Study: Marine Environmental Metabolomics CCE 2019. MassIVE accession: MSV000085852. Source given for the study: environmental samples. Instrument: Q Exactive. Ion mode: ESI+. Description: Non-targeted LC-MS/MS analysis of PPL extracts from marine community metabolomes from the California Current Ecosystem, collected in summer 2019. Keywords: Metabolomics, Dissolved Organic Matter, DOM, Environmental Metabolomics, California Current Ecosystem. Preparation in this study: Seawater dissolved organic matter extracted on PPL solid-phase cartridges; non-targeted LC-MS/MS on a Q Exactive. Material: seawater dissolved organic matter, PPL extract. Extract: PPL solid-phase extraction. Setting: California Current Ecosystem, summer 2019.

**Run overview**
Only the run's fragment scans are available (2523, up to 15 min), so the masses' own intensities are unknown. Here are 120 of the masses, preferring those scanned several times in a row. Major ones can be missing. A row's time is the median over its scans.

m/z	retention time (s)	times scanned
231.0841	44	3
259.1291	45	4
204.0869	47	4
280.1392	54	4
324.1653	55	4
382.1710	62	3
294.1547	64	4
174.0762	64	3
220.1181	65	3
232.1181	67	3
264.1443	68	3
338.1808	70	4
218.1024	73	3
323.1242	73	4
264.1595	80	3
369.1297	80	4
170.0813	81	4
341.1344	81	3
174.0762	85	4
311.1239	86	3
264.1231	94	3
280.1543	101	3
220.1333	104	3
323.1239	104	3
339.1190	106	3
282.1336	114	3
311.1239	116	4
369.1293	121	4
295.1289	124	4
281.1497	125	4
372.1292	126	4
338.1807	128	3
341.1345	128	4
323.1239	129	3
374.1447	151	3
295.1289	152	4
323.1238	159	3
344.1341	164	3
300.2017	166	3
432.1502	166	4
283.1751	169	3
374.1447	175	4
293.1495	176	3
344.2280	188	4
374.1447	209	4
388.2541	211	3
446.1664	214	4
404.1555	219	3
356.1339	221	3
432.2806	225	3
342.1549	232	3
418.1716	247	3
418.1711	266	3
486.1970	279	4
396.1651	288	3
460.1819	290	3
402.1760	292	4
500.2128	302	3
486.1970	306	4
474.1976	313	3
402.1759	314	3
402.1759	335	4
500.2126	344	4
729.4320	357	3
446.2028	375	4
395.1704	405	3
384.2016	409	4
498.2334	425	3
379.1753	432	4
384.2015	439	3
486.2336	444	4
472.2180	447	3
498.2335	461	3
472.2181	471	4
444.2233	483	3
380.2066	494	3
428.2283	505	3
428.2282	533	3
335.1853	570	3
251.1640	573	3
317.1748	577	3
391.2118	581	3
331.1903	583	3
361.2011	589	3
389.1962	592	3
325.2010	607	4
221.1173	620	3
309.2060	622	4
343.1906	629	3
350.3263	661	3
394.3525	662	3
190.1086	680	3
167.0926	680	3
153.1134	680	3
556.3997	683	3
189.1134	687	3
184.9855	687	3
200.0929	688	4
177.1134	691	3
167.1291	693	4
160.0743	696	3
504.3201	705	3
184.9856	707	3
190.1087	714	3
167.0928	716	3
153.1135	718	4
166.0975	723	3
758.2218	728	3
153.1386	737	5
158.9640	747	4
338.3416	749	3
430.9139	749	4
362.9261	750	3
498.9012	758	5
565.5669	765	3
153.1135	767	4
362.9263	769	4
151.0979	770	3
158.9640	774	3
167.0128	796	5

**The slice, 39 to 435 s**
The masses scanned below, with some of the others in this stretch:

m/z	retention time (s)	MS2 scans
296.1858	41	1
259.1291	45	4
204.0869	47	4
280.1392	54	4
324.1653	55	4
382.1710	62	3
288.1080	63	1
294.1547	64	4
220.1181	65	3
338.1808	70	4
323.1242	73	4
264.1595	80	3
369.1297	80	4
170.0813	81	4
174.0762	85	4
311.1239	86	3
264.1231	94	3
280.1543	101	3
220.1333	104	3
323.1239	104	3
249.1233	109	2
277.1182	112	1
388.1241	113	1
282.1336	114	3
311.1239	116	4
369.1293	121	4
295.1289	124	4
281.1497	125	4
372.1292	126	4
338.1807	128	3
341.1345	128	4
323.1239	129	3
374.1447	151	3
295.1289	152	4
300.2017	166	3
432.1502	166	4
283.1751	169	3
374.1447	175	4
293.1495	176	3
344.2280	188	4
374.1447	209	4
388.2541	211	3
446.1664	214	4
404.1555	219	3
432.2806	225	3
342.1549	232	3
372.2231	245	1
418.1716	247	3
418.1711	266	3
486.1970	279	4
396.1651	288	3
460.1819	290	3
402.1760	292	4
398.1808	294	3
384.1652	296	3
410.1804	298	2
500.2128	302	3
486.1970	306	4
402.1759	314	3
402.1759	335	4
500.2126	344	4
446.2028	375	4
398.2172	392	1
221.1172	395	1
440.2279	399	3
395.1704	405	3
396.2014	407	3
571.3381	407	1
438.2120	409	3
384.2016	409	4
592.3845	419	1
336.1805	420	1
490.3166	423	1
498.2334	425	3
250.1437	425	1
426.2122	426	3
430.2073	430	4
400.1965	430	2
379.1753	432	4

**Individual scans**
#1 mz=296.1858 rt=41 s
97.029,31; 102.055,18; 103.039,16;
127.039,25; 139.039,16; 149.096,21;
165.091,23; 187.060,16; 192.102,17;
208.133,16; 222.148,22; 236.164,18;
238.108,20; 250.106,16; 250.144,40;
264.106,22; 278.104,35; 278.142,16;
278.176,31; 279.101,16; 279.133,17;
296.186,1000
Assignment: Ion formula C16H26NO4+; adduct and structure open.
Peak assignments: 97.029 = C5H5O2+ loss of C11H21NO2; 102.055 = C4H8NO2+ loss of C12H18O2; 103.039 = C4H7O3+ loss of C12H19NO; 127.039 = C6H7O3+ loss of C10H19NO; 139.039 = C7H7O3+ loss of C9H19NO; 149.096 = C10H13O+ loss of C6H13NO3; 165.091 = C10H13O2+ loss of C6H13NO2; 192.102 = C11H14NO2+ loss of C5H12O2; 208.133 = C12H18NO2+ loss of C4H8O2; 238.108 = C12H16NO4+ loss of C4H10; 250.144 = C14H20NO3+ loss of C2H6O; 278.176 = C16H24NO3+ loss of H2O; 296.186 = C16H26NO4+ precursor

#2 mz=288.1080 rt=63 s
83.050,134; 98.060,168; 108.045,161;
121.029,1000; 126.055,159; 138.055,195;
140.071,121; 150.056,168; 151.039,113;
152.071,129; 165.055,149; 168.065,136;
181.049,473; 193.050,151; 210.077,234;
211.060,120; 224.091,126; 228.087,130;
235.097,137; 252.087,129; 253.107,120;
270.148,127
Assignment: Ion formula C12H18NO7+; adduct and structure open.
Peak assignments: 83.050 = C5H7O+; 98.060 = C5H8NO+ loss of C7H10O6; 108.045 = C6H6NO+ loss of C6H12O6; 121.029 = C7H5O2+ loss of C5H13NO5; 126.055 = C6H8NO2+ loss of C6H10O5; 138.055 = C7H8NO2+ loss of C5H10O5; 140.071 = C7H10NO2+ loss of C5H8O5; 150.056 = C8H8NO2+ loss of C4H10O5; 151.039 = C8H7O3+ loss of C4H11NO4; 152.071 = C8H10NO2+ loss of C4H8O5; 165.055 = C9H9O3+ loss of C3H9NO4; 181.049 = C9H9O4+ loss of C3H9NO3; 193.050 = C10H9O4+; 210.077 = C10H12NO4+ loss of C2H6O3; 211.060 = C10H11O5+ loss of C2H7NO2; 228.087 = C10H14NO5+ loss of C2H4O2; 252.087 = C12H14NO5+ loss of 2 H2O

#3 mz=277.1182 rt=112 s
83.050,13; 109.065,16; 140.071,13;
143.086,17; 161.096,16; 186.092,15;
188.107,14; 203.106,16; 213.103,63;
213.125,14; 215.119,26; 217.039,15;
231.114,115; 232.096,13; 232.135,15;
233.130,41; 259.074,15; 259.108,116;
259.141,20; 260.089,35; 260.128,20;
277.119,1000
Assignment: Ion formula C14H17N2O4+; adduct and structure open.
Peak assignments: 83.050 = C5H7O+ loss of C9H10N2O3; 109.065 = C7H9O+ loss of C7H8N2O3; 140.071 = C7H10NO2+ loss of C7H7NO2; 143.086 = C11H11+ loss of C3H6N2O4; 161.096 = C11H13O+ loss of C3H4N2O3; 186.092 = C12H12NO+ loss of C2H5NO3; 188.107 = C12H14NO+ loss of C2H3NO3; 213.103 = C13H13N2O+ loss of CH2O2 + H2O; 215.119 = C13H15N2O+ loss of CH2O3; 231.114 = C13H15N2O2+ loss of CH2O2; 233.130 = C13H17N2O2+ loss of CO2; 259.108 = C14H15N2O3+ loss of H2O; 277.119 = C14H17N2O4+ precursor

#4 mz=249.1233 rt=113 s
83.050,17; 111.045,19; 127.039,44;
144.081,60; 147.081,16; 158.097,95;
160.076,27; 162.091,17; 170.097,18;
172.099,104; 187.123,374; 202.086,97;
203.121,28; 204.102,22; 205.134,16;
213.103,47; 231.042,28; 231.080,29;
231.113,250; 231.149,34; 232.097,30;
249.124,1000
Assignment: Ion formula C13H17N2O3+; adduct and structure open.
Peak assignments: 83.050 = C5H7O+ loss of C8H10N2O2; 111.045 = C6H7O2+ loss of C7H10N2O; 127.039 = C6H7O3+ loss of C7H10N2; 144.081 = C10H10N+ loss of C3H7NO3; 147.081 = C10H11O+ loss of C3H6N2O2; 158.097 = C11H12N+ loss of C2H5NO3; 160.076 = C10H10NO+ loss of C3H7NO2; 162.091 = C10H12NO+ loss of C3H5NO2; 170.097 = C12H12N+ loss of CH5NO3; 172.099 = C11H12N2+•; 187.123 = C12H15N2+ loss of CH2O3; 202.086 = C12H12NO2+ loss of CH5NO; 204.102 = C12H14NO2+ loss of CH3NO; 205.134 = C12H17N2O+ loss of CO2; 213.103 = C13H13N2O+ loss of 2 H2O; 231.113 = C13H15N2O2+ loss of H2O; 232.097 = C13H14NO3+ loss of NH3; 249.124 = C13H17N2O3+ precursor

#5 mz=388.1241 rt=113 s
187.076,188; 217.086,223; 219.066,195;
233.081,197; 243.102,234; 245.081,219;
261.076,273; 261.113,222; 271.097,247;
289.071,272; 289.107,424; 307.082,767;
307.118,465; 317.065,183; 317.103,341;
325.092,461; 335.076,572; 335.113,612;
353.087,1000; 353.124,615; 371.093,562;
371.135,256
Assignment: Ion C16H22NO10+, likely [M+NH4]+ of C16H18O10; structure open.
Peak assignments: 187.076 = C12H11O2+; 217.086 = C13H13O3+ loss of C3H9NO7; 219.066 = C12H11O4+ loss of C4H11NO6; 233.081 = C13H13O4+ loss of C3H9NO6; 243.102 = C15H15O3+; 245.081 = C14H13O4+; 261.076 = C14H13O5+; 261.113 = C15H17O4+ loss of CH5NO6; 289.071 = C15H13O6+; 307.082 = C15H15O7+; 353.087 = C16H17O9+ loss of H2O + NH3

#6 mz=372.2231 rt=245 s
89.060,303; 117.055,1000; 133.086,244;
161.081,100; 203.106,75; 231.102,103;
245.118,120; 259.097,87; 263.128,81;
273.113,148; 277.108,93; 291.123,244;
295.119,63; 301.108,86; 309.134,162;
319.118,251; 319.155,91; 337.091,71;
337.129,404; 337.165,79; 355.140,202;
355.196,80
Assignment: Ion C15H34NO9+, likely [M+NH4]+ of C15H30O9; structure open. Likely class: Carboxylic acids and derivatives.
Peak assignments: 89.060 = C4H9O2+; 117.055 = C5H9O3+; 133.086 = C6H13O3+; 161.081 = C7H13O4+; 203.106 = C13H15O2+
Chance of each structure for C15H30O9 [M+NH4]+: COC(=O)COCCOCCOCCOCCOCCOCCO, p=0.11; other, p=0.89

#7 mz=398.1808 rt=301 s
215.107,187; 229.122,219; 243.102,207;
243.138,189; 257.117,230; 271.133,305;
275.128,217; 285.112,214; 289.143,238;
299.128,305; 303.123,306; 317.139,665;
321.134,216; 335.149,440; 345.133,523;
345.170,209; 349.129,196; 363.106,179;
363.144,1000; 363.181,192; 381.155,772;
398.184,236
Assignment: Ion C19H28NO8+, likely [M+NH4]+ of C19H24O8; structure open.
Peak assignments: 215.107 = C14H15O2+ loss of C5H13NO6; 229.122 = C15H17O2+ loss of C4H11NO6; 243.138 = C16H19O2+ loss of C3H9NO6; 257.117 = C16H17O3+; 271.133 = C17H19O3+; 275.128 = C16H19O4+ loss of C3H9NO4; 285.112 = C17H17O4+; 289.143 = C17H21O4+ loss of C2H7NO4; 299.128 = C18H19O4+; 303.123 = C17H19O5+; 317.139 = C18H21O5+; 321.134 = C17H21O6+ loss of C2H7NO2; 335.149 = C18H23O6+ loss of CH5NO2; 349.129 = C18H21O7+; 363.144 = C19H23O7+ loss of H2O + NH3; 381.155 = C19H25O8+ loss of NH3; 398.184 = C19H28NO8+ precursor

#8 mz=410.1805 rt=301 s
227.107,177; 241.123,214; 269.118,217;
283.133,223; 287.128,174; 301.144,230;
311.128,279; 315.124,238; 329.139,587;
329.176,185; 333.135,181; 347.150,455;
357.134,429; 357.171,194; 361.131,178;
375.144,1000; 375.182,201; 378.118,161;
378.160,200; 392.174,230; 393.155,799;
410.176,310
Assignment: Ion C20H28NO8+, likely [M+NH4]+ of C20H24O8; structure open.
Peak assignments: 227.107 = C15H15O2+ loss of C5H13NO6; 241.123 = C16H17O2+ loss of C4H11NO6; 269.118 = C17H17O3+; 283.133 = C18H19O3+; 287.128 = C17H19O4+ loss of C3H9NO4; 301.144 = C18H21O4+ loss of C2H7NO4; 311.128 = C19H19O4+; 315.124 = C18H19O5+; 329.139 = C19H21O5+; 347.150 = C19H23O6+ loss of CH5NO2; 357.134 = C20H21O6+ loss of 2 H2O + NH3; 375.144 = C20H23O7+ loss of H2O + NH3; 393.155 = C20H25O8+ loss of NH3

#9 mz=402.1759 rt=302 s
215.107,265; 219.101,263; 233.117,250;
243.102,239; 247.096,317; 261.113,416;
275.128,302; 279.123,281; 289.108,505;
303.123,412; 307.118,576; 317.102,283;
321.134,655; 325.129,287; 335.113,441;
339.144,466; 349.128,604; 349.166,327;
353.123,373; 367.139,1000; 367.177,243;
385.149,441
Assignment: Ion C18H28NO9+, likely [M+NH4]+ of C18H24O9; structure open.
Peak assignments: 215.107 = C14H15O2+; 219.101 = C13H15O3+ loss of C5H13NO6; 233.117 = C14H17O3+ loss of C4H11NO6; 243.102 = C15H15O3+; 261.113 = C15H17O4+; 275.128 = C16H19O4+; 279.123 = C15H19O5+ loss of C3H9NO4; 289.108 = C16H17O5+; 303.123 = C17H19O5+; 307.118 = C16H19O6+; 317.102 = C17H17O6+; 321.134 = C17H21O6+; 325.129 = C16H21O7+ loss of C2H7NO2; 335.113 = C17H19O7+; 339.144 = C17H23O7+ loss of CH5NO2; 353.123 = C17H21O8+; 367.139 = C18H23O8+ loss of H2O + NH3

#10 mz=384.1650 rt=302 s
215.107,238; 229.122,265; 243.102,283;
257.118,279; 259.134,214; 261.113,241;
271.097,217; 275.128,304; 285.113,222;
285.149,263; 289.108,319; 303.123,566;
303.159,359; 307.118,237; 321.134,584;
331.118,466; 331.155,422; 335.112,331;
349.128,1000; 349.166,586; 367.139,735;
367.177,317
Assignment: Ion C18H26NO8+, likely [M+NH4]+ of C18H22O8; structure open.
Peak assignments: 215.107 = C14H15O2+ loss of C4H11NO6; 229.122 = C15H17O2+ loss of C3H9NO6; 243.102 = C15H15O3+; 257.118 = C16H17O3+; 259.134 = C16H19O3+ loss of C2H7NO5; 261.113 = C15H17O4+ loss of C3H9NO4; 271.097 = C16H15O4+; 275.128 = C16H19O4+ loss of C2H7NO4; 285.113 = C17H17O4+; 289.108 = C16H17O5+; 303.123 = C17H19O5+; 307.118 = C16H19O6+ loss of C2H7NO2; 321.134 = C17H21O6+ loss of CH5NO2; 331.118 = C18H19O6+ loss of 2 H2O + NH3; 349.128 = C18H21O7+ loss of H2O + NH3; 367.139 = C18H23O8+ loss of NH3

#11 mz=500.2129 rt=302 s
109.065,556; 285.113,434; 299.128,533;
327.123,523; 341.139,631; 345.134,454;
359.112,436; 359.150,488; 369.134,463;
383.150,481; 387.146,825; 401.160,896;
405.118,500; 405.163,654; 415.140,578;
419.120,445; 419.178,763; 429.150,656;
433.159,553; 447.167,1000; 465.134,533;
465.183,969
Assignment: Ion formula C23H34NO11+; adduct and structure open.
Peak assignments: 109.065 = C7H9O+; 341.139 = C20H21O5+; 359.150 = C20H23O6+; 369.134 = C21H21O6+; 383.150 = C22H23O6+; 387.146 = C21H23O7+; 401.160 = C22H25O7+; 405.163 = C17H27NO10+•; 415.140 = C22H23O8+; 433.159 = C18H27NO11+•; 447.167 = C23H27O9+ loss of 2 H2O + NH3

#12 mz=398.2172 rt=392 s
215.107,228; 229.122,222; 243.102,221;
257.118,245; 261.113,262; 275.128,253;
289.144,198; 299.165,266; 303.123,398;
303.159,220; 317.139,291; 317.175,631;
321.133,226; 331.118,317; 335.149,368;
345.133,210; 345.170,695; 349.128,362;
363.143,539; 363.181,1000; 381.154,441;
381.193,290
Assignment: Ion C20H32NO7+, likely [M+NH4]+ of C20H28O7; structure open.
Peak assignments: 215.107 = C14H15O2+; 289.144 = C17H21O4+; 299.165 = C19H23O3+; 303.123 = C17H19O5+; 303.159 = C18H23O4+; 317.139 = C18H21O5+; 317.175 = C19H25O4+; 321.133 = C17H21O6+; 335.149 = C18H23O6+; 345.170 = C20H25O5+ loss of 2 H2O + NH3; 363.181 = C20H27O6+ loss of H2O + NH3; 381.193 = C20H29O7+ loss of NH3

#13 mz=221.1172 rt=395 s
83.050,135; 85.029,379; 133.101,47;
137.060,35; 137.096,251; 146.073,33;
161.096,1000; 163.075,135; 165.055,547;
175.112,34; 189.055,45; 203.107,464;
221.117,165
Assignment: Ion formula C13H17O3+; adduct and structure open.
Peak assignments: 83.050 = C5H7O+ loss of C8H10O2; 85.029 = C4H5O2+ loss of C9H12O; 133.101 = C10H13+ loss of C3H4O3; 137.096 = C9H13O+ loss of C4H4O2; 161.096 = C11H13O+ loss of C2H4O2; 163.075 = C10H11O2+ loss of C3H6O; 165.055 = C9H9O3+ loss of C4H8; 203.107 = C13H15O2+ loss of H2O; 221.117 = C13H17O3+ precursor

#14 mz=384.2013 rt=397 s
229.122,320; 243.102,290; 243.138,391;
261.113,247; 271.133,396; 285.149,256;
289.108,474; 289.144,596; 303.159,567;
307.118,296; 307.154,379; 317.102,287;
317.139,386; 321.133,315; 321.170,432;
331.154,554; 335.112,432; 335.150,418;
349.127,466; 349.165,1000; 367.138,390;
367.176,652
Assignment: Ion C19H30NO7+, likely [M+NH4]+ of C19H26O7; structure open.
Peak assignments: 243.138 = C16H19O2+; 271.133 = C17H19O3+; 285.149 = C18H21O3+; 289.108 = C16H17O5+; 289.144 = C17H21O4+; 303.159 = C18H23O4+; 307.118 = C16H19O6+; 307.154 = C17H23O5+ loss of C2H7NO2; 317.139 = C18H21O5+; 321.170 = C18H25O5+ loss of CH5NO2; 331.154 = C19H23O5+ loss of 2 H2O + NH3; 335.150 = C18H23O6+; 349.165 = C19H25O6+ loss of H2O + NH3; 367.176 = C19H27O7+ loss of NH3

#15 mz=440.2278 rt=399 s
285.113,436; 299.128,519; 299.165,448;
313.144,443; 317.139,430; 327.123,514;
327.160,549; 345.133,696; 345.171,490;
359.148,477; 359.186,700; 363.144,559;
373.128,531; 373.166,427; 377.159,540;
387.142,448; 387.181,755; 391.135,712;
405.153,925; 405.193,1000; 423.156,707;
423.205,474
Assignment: Ion C22H34NO8+, likely [M+NH4]+ of C22H30O8; structure open.
Peak assignments: 299.165 = C19H23O3+; 313.144 = C19H21O4+; 327.123 = C19H19O5+; 327.160 = C20H23O4+; 345.133 = C19H21O6+; 345.171 = C20H25O5+; 359.186 = C21H27O5+; 363.144 = C19H23O7+; 373.166 = C21H25O6+; 387.181 = C22H27O6+ loss of 2 H2O + NH3; 405.193 = C22H29O7+ loss of H2O + NH3

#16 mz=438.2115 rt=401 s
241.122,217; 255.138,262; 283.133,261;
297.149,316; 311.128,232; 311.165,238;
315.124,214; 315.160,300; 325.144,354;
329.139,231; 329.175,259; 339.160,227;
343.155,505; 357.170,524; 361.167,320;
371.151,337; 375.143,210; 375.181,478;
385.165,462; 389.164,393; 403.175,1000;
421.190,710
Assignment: Ion formula C22H32NO8+; adduct and structure open.
Peak assignments: 241.122 = C16H17O2+ loss of C6H15NO6; 255.138 = C17H19O2+ loss of C5H13NO6; 297.149 = C19H21O3+; 311.128 = C19H19O4+; 311.165 = C20H23O3+; 315.160 = C19H23O4+ loss of C3H9NO4; 325.144 = C20H21O4+; 329.139 = C19H21O5+; 329.175 = C20H25O4+ loss of C2H7NO4; 339.160 = C21H23O4+; 343.155 = C20H23O5+; 357.170 = C21H25O5+; 361.167 = C20H25O6+ loss of C2H7NO2; 371.151 = C21H23O6+; 375.181 = C21H27O6+ loss of CH5NO2; 385.165 = C22H25O6+ loss of 2 H2O + NH3; 403.175 = C22H27O7+ loss of H2O + NH3

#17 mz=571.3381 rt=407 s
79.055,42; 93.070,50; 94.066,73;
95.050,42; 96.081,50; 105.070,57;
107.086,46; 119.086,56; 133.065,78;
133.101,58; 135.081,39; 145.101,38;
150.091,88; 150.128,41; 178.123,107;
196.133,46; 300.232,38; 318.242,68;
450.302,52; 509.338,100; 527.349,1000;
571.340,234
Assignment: Ion C32H47N2O7+, likely [M+H]+ of C32H46N2O7; structure open.
Peak assignments: 79.055 = C6H7+; 93.070 = C7H9+; 94.066 = C6H8N+; 95.050 = C6H7O+; 96.081 = C6H10N+; 105.070 = C8H9+; 107.086 = C8H11+; 119.086 = C9H11+; 133.065 = C9H9O+; 133.101 = C10H13+; 150.091 = C9H12NO+; 150.128 = C10H16N+; 178.123 = C11H16NO+; 196.133 = C11H18NO2+; 450.302 = C29H40NO3+ loss of C3H7NO4; 509.338 = C31H45N2O4+ loss of CH2O3; 527.349 = C31H47N2O5+ loss of CO2; 571.340 = C32H47N2O7+ precursor

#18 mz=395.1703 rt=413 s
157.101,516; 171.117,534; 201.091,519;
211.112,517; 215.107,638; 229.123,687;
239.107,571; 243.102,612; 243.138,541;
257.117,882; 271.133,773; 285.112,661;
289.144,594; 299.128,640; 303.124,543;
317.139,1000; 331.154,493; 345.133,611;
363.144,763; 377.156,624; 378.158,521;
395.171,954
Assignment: Ion C20H27O8+, likely [M+H]+ of C20H26O8; structure open.
Peak assignments: 157.101 = C12H13+; 171.117 = C13H15+; 201.091 = C13H13O2+ loss of C7H14O6; 211.112 = C15H15O+ loss of C5H12O7; 215.107 = C14H15O2+ loss of C6H12O6; 229.123 = C15H17O2+ loss of C5H10O6; 243.102 = C15H15O3+ loss of C5H12O5; 243.138 = C16H19O2+ loss of C4H8O6; 257.117 = C16H17O3+ loss of C4H10O5; 271.133 = C17H19O3+ loss of C3H8O5; 285.112 = C17H17O4+; 289.144 = C17H21O4+ loss of C3H6O4; 299.128 = C18H19O4+; 303.124 = C17H19O5+ loss of C3H8O3; 317.139 = C18H21O5+ loss of C2H6O3; 363.144 = C19H23O7+ loss of CH4O; 395.171 = C20H27O8+ precursor

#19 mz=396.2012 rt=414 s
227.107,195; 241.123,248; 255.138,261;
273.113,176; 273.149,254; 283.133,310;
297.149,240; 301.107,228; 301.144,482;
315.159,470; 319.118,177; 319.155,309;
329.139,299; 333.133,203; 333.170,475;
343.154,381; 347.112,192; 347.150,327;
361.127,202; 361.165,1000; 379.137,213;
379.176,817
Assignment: Ion C20H30NO7+, likely [M+NH4]+ of C20H26O7; structure open.
Peak assignments: 255.138 = C17H19O2+; 273.149 = C17H21O3+ loss of C3H9NO4; 283.133 = C18H19O3+; 297.149 = C19H21O3+; 301.107 = C17H17O5+; 301.144 = C18H21O4+; 315.159 = C19H23O4+; 319.118 = C17H19O6+; 319.155 = C18H23O5+ loss of C2H7NO2; 329.139 = C19H21O5+; 333.170 = C19H25O5+ loss of CH5NO2; 343.154 = C20H23O5+ loss of 2 H2O + NH3; 347.150 = C19H23O6+; 361.165 = C20H25O6+ loss of H2O + NH3; 379.176 = C20H27O7+ loss of NH3

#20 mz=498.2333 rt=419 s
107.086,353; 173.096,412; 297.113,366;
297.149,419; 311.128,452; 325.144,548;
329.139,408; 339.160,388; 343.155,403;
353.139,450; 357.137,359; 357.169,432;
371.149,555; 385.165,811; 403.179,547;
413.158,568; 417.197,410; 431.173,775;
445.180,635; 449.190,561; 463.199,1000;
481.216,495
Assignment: Ion formula C24H36NO10+; adduct and structure open.
Peak assignments: 107.086 = C8H11+; 173.096 = C12H13O+; 339.160 = C21H23O4+; 353.139 = C21H21O5+; 385.165 = C22H25O6+; 431.173 = C23H27O8+; 463.199 = C24H31O9+ loss of H2O + NH3

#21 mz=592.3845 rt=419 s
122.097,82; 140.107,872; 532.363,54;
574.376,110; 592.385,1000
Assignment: Ion formula C33H54NO8+; adduct and structure open.
Peak assignments: 122.097 = C8H12N+; 140.107 = C8H14NO+; 574.376 = C33H52NO7+ loss of H2O; 592.385 = C33H54NO8+ precursor

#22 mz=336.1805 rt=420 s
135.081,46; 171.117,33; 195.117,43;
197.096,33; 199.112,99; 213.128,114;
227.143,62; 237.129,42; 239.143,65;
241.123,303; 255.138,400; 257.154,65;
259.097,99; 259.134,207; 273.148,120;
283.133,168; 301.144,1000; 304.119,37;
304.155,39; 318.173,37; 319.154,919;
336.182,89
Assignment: Ion C18H26NO5+, likely [M+NH4]+ of C18H22O5; structure open.
Peak assignments: 135.081 = C9H11O+; 195.117 = C15H15+; 199.112 = C14H15O+ loss of C4H11NO4; 213.128 = C15H17O+ loss of C3H9NO4; 227.143 = C16H19O+ loss of C2H7NO4; 237.129 = C17H17O+; 239.143 = C17H19O+; 241.123 = C16H17O2+; 255.138 = C17H19O2+; 257.154 = C17H21O2+ loss of CH5NO3; 259.097 = C15H15O4+; 259.134 = C16H19O3+ loss of C2H7NO2; 283.133 = C18H19O3+ loss of 2 H2O + NH3; 301.144 = C18H21O4+ loss of H2O + NH3; 319.154 = C18H23O5+ loss of NH3; 336.182 = C18H26NO5+ precursor

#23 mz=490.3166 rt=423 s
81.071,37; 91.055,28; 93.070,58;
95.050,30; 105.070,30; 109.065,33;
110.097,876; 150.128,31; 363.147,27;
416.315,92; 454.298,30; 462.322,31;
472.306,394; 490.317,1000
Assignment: Ion formula C28H44NO6+; adduct and structure open.
Peak assignments: 81.071 = C6H9+; 93.070 = C7H9+; 110.097 = C7H12N+; 472.306 = C28H42NO5+ loss of H2O; 490.317 = C28H44NO6+ precursor

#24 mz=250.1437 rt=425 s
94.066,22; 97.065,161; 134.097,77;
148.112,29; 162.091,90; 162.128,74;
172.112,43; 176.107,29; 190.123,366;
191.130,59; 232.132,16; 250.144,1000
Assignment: Ion formula C14H20NO3+; adduct and structure open.
Peak assignments: 94.066 = C6H8N+ loss of C8H12O3; 97.065 = C6H9O+ loss of C8H11NO2; 134.097 = C9H12N+ loss of C5H8O3; 148.112 = C10H14N+ loss of C4H6O3; 162.091 = C10H12NO+ loss of C4H8O2; 162.128 = C11H16N+ loss of C3H4O3; 172.112 = C12H14N+ loss of C2H6O3; 176.107 = C11H14NO+ loss of C3H6O2; 190.123 = C12H16NO+ loss of C2H4O2; 191.130 = C12H17NO+•; 250.144 = C14H20NO3+ precursor

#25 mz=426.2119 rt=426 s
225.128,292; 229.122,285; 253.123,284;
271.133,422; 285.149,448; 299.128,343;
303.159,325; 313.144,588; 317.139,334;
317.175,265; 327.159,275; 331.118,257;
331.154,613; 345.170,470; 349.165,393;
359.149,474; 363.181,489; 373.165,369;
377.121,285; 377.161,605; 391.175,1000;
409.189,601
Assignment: Ion C21H32NO8+, likely [M+NH4]+ of C21H28O8; structure open.
Peak assignments: 225.128 = C16H17O+; 229.122 = C15H17O2+ loss of C6H15NO6; 285.149 = C18H21O3+; 299.128 = C18H19O4+; 303.159 = C18H23O4+ loss of C3H9NO4; 313.144 = C19H21O4+; 317.139 = C18H21O5+; 317.175 = C19H25O4+ loss of C2H7NO4; 327.159 = C20H23O4+; 331.118 = C18H19O6+; 331.154 = C19H23O5+; 345.170 = C20H25O5+; 349.165 = C19H25O6+ loss of C2H7NO2; 359.149 = C20H23O6+; 363.181 = C20H27O6+ loss of CH5NO2; 377.161 = C20H25O7+; 391.175 = C21H27O7+ loss of H2O + NH3

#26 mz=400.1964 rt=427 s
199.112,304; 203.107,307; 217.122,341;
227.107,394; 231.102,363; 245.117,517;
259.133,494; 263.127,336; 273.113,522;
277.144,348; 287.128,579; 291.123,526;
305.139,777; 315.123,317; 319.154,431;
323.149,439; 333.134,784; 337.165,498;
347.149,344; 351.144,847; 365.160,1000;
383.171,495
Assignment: Ion C19H30NO8+, likely [M+NH4]+ of C19H26O8; structure open.
Peak assignments: 199.112 = C14H15O+; 203.107 = C13H15O2+ loss of C6H15NO6; 217.122 = C14H17O2+ loss of C5H13NO6; 259.133 = C16H19O3+; 273.113 = C16H17O4+; 277.144 = C16H21O4+ loss of C3H9NO4; 287.128 = C17H19O4+; 291.123 = C16H19O5+; 305.139 = C17H21O5+; 315.123 = C18H19O5+; 319.154 = C18H23O5+; 323.149 = C17H23O6+ loss of C2H7NO2; 333.134 = C18H21O6+; 337.165 = C18H25O6+ loss of CH5NO2; 347.149 = C19H23O6+ loss of 2 H2O + NH3; 351.144 = C18H23O7+; 365.160 = C19H25O7+ loss of H2O + NH3; 383.171 = C19H27O8+ loss of NH3

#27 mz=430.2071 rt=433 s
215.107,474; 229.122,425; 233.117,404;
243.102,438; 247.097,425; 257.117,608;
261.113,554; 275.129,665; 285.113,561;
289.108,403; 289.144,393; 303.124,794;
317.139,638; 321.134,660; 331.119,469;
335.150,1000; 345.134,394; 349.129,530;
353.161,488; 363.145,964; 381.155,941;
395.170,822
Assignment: Ion C20H32NO9+, likely [M+NH4]+ of C20H28O9; structure open.
Peak assignments: 215.107 = C14H15O2+; 229.122 = C15H17O2+; 285.113 = C17H17O4+; 289.144 = C17H21O4+; 303.124 = C17H19O5+; 317.139 = C18H21O5+; 321.134 = C17H21O6+; 331.119 = C18H19O6+; 335.150 = C18H23O6+; 345.134 = C19H21O6+; 349.129 = C18H21O7+; 353.161 = C18H25O7+ loss of C2H7NO2; 363.145 = C19H23O7+; 381.155 = C19H25O8+; 395.170 = C20H27O8+ loss of H2O + NH3

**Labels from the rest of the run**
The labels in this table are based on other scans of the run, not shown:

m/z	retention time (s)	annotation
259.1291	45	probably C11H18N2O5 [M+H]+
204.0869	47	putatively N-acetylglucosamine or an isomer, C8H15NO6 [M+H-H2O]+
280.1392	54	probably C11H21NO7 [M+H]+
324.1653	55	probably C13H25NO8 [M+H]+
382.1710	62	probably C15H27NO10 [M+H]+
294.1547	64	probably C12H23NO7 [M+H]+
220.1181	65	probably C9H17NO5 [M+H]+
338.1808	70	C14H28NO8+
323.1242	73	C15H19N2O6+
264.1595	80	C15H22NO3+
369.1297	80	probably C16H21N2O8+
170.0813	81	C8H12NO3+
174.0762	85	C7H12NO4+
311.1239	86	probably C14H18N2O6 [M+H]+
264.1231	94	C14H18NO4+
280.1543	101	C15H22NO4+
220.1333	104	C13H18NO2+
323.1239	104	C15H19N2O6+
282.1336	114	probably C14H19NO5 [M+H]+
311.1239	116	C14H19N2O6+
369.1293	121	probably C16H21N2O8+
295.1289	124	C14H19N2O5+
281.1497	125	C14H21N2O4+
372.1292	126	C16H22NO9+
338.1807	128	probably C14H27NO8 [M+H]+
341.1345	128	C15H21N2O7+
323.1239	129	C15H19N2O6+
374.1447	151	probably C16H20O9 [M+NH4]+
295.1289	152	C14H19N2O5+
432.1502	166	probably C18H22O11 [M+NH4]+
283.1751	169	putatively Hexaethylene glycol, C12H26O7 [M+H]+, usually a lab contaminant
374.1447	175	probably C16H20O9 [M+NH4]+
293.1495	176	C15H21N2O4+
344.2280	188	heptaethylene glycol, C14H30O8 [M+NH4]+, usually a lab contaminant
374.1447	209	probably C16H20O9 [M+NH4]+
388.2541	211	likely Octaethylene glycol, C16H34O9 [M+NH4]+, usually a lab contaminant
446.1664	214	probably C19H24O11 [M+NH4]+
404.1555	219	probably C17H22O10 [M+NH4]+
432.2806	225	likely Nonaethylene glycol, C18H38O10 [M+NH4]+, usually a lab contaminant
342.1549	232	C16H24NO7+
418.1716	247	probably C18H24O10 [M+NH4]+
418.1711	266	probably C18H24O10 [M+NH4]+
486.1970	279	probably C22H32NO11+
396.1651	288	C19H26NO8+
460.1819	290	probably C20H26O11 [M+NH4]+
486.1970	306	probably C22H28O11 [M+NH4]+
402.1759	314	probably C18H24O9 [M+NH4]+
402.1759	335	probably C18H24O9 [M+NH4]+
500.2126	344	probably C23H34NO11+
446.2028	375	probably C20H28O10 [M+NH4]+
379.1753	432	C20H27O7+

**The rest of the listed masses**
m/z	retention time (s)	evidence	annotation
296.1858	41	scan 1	C16H26NO4+
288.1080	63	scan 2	C12H18NO7+
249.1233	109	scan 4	C13H17N2O3+
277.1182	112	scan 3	C14H17N2O4+
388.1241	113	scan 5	probably C16H18O10 [M+NH4]+
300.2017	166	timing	probably [M+NH4]+ of the molecule that gives 283.1751 (putatively Hexaethylene glycol), usually a lab contaminant
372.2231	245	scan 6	probably C15H30O9 [M+NH4]+
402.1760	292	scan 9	probably C18H24O9 [M+NH4]+
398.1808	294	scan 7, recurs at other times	probably C19H24O8 [M+NH4]+ (perhaps background, or a peak's tail)
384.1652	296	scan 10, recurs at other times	probably C18H22O8 [M+NH4]+ (perhaps background, or a peak's tail)
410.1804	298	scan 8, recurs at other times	probably C20H24O8 [M+NH4]+ (perhaps background, or a peak's tail)
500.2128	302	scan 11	C23H34NO11+
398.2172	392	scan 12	probably C20H28O7 [M+NH4]+
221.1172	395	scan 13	C13H17O3+
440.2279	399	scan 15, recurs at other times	probably C22H30O8 [M+NH4]+ (perhaps background, or a peak's tail)
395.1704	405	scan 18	probably C20H26O8 [M+H]+
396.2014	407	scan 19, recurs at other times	probably C20H26O7 [M+NH4]+ (perhaps background, or a peak's tail)
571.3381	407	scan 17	probably C32H46N2O7 [M+H]+
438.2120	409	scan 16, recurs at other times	C22H32NO8+ (perhaps background, or a peak's tail)
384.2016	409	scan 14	probably C19H26O7 [M+NH4]+
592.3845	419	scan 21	C33H54NO8+
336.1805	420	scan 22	probably C18H22O5 [M+NH4]+
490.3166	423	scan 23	C28H44NO6+
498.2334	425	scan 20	C24H36NO10+
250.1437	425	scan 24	C14H20NO3+
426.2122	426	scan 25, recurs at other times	probably C21H28O8 [M+NH4]+ (perhaps background, or a peak's tail)
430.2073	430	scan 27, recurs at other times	probably C20H28O9 [M+NH4]+ (perhaps background, or a peak's tail)
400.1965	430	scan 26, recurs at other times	probably C19H26O8 [M+NH4]+ (perhaps background, or a peak's tail)

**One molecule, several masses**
- At 169 s, 2 masses probably come from one molecule, putatively Hexaethylene glycol (C12H26O7), usually a lab contaminant: 283.1751 [M+H]+ and 300.2017 [M+NH4]+.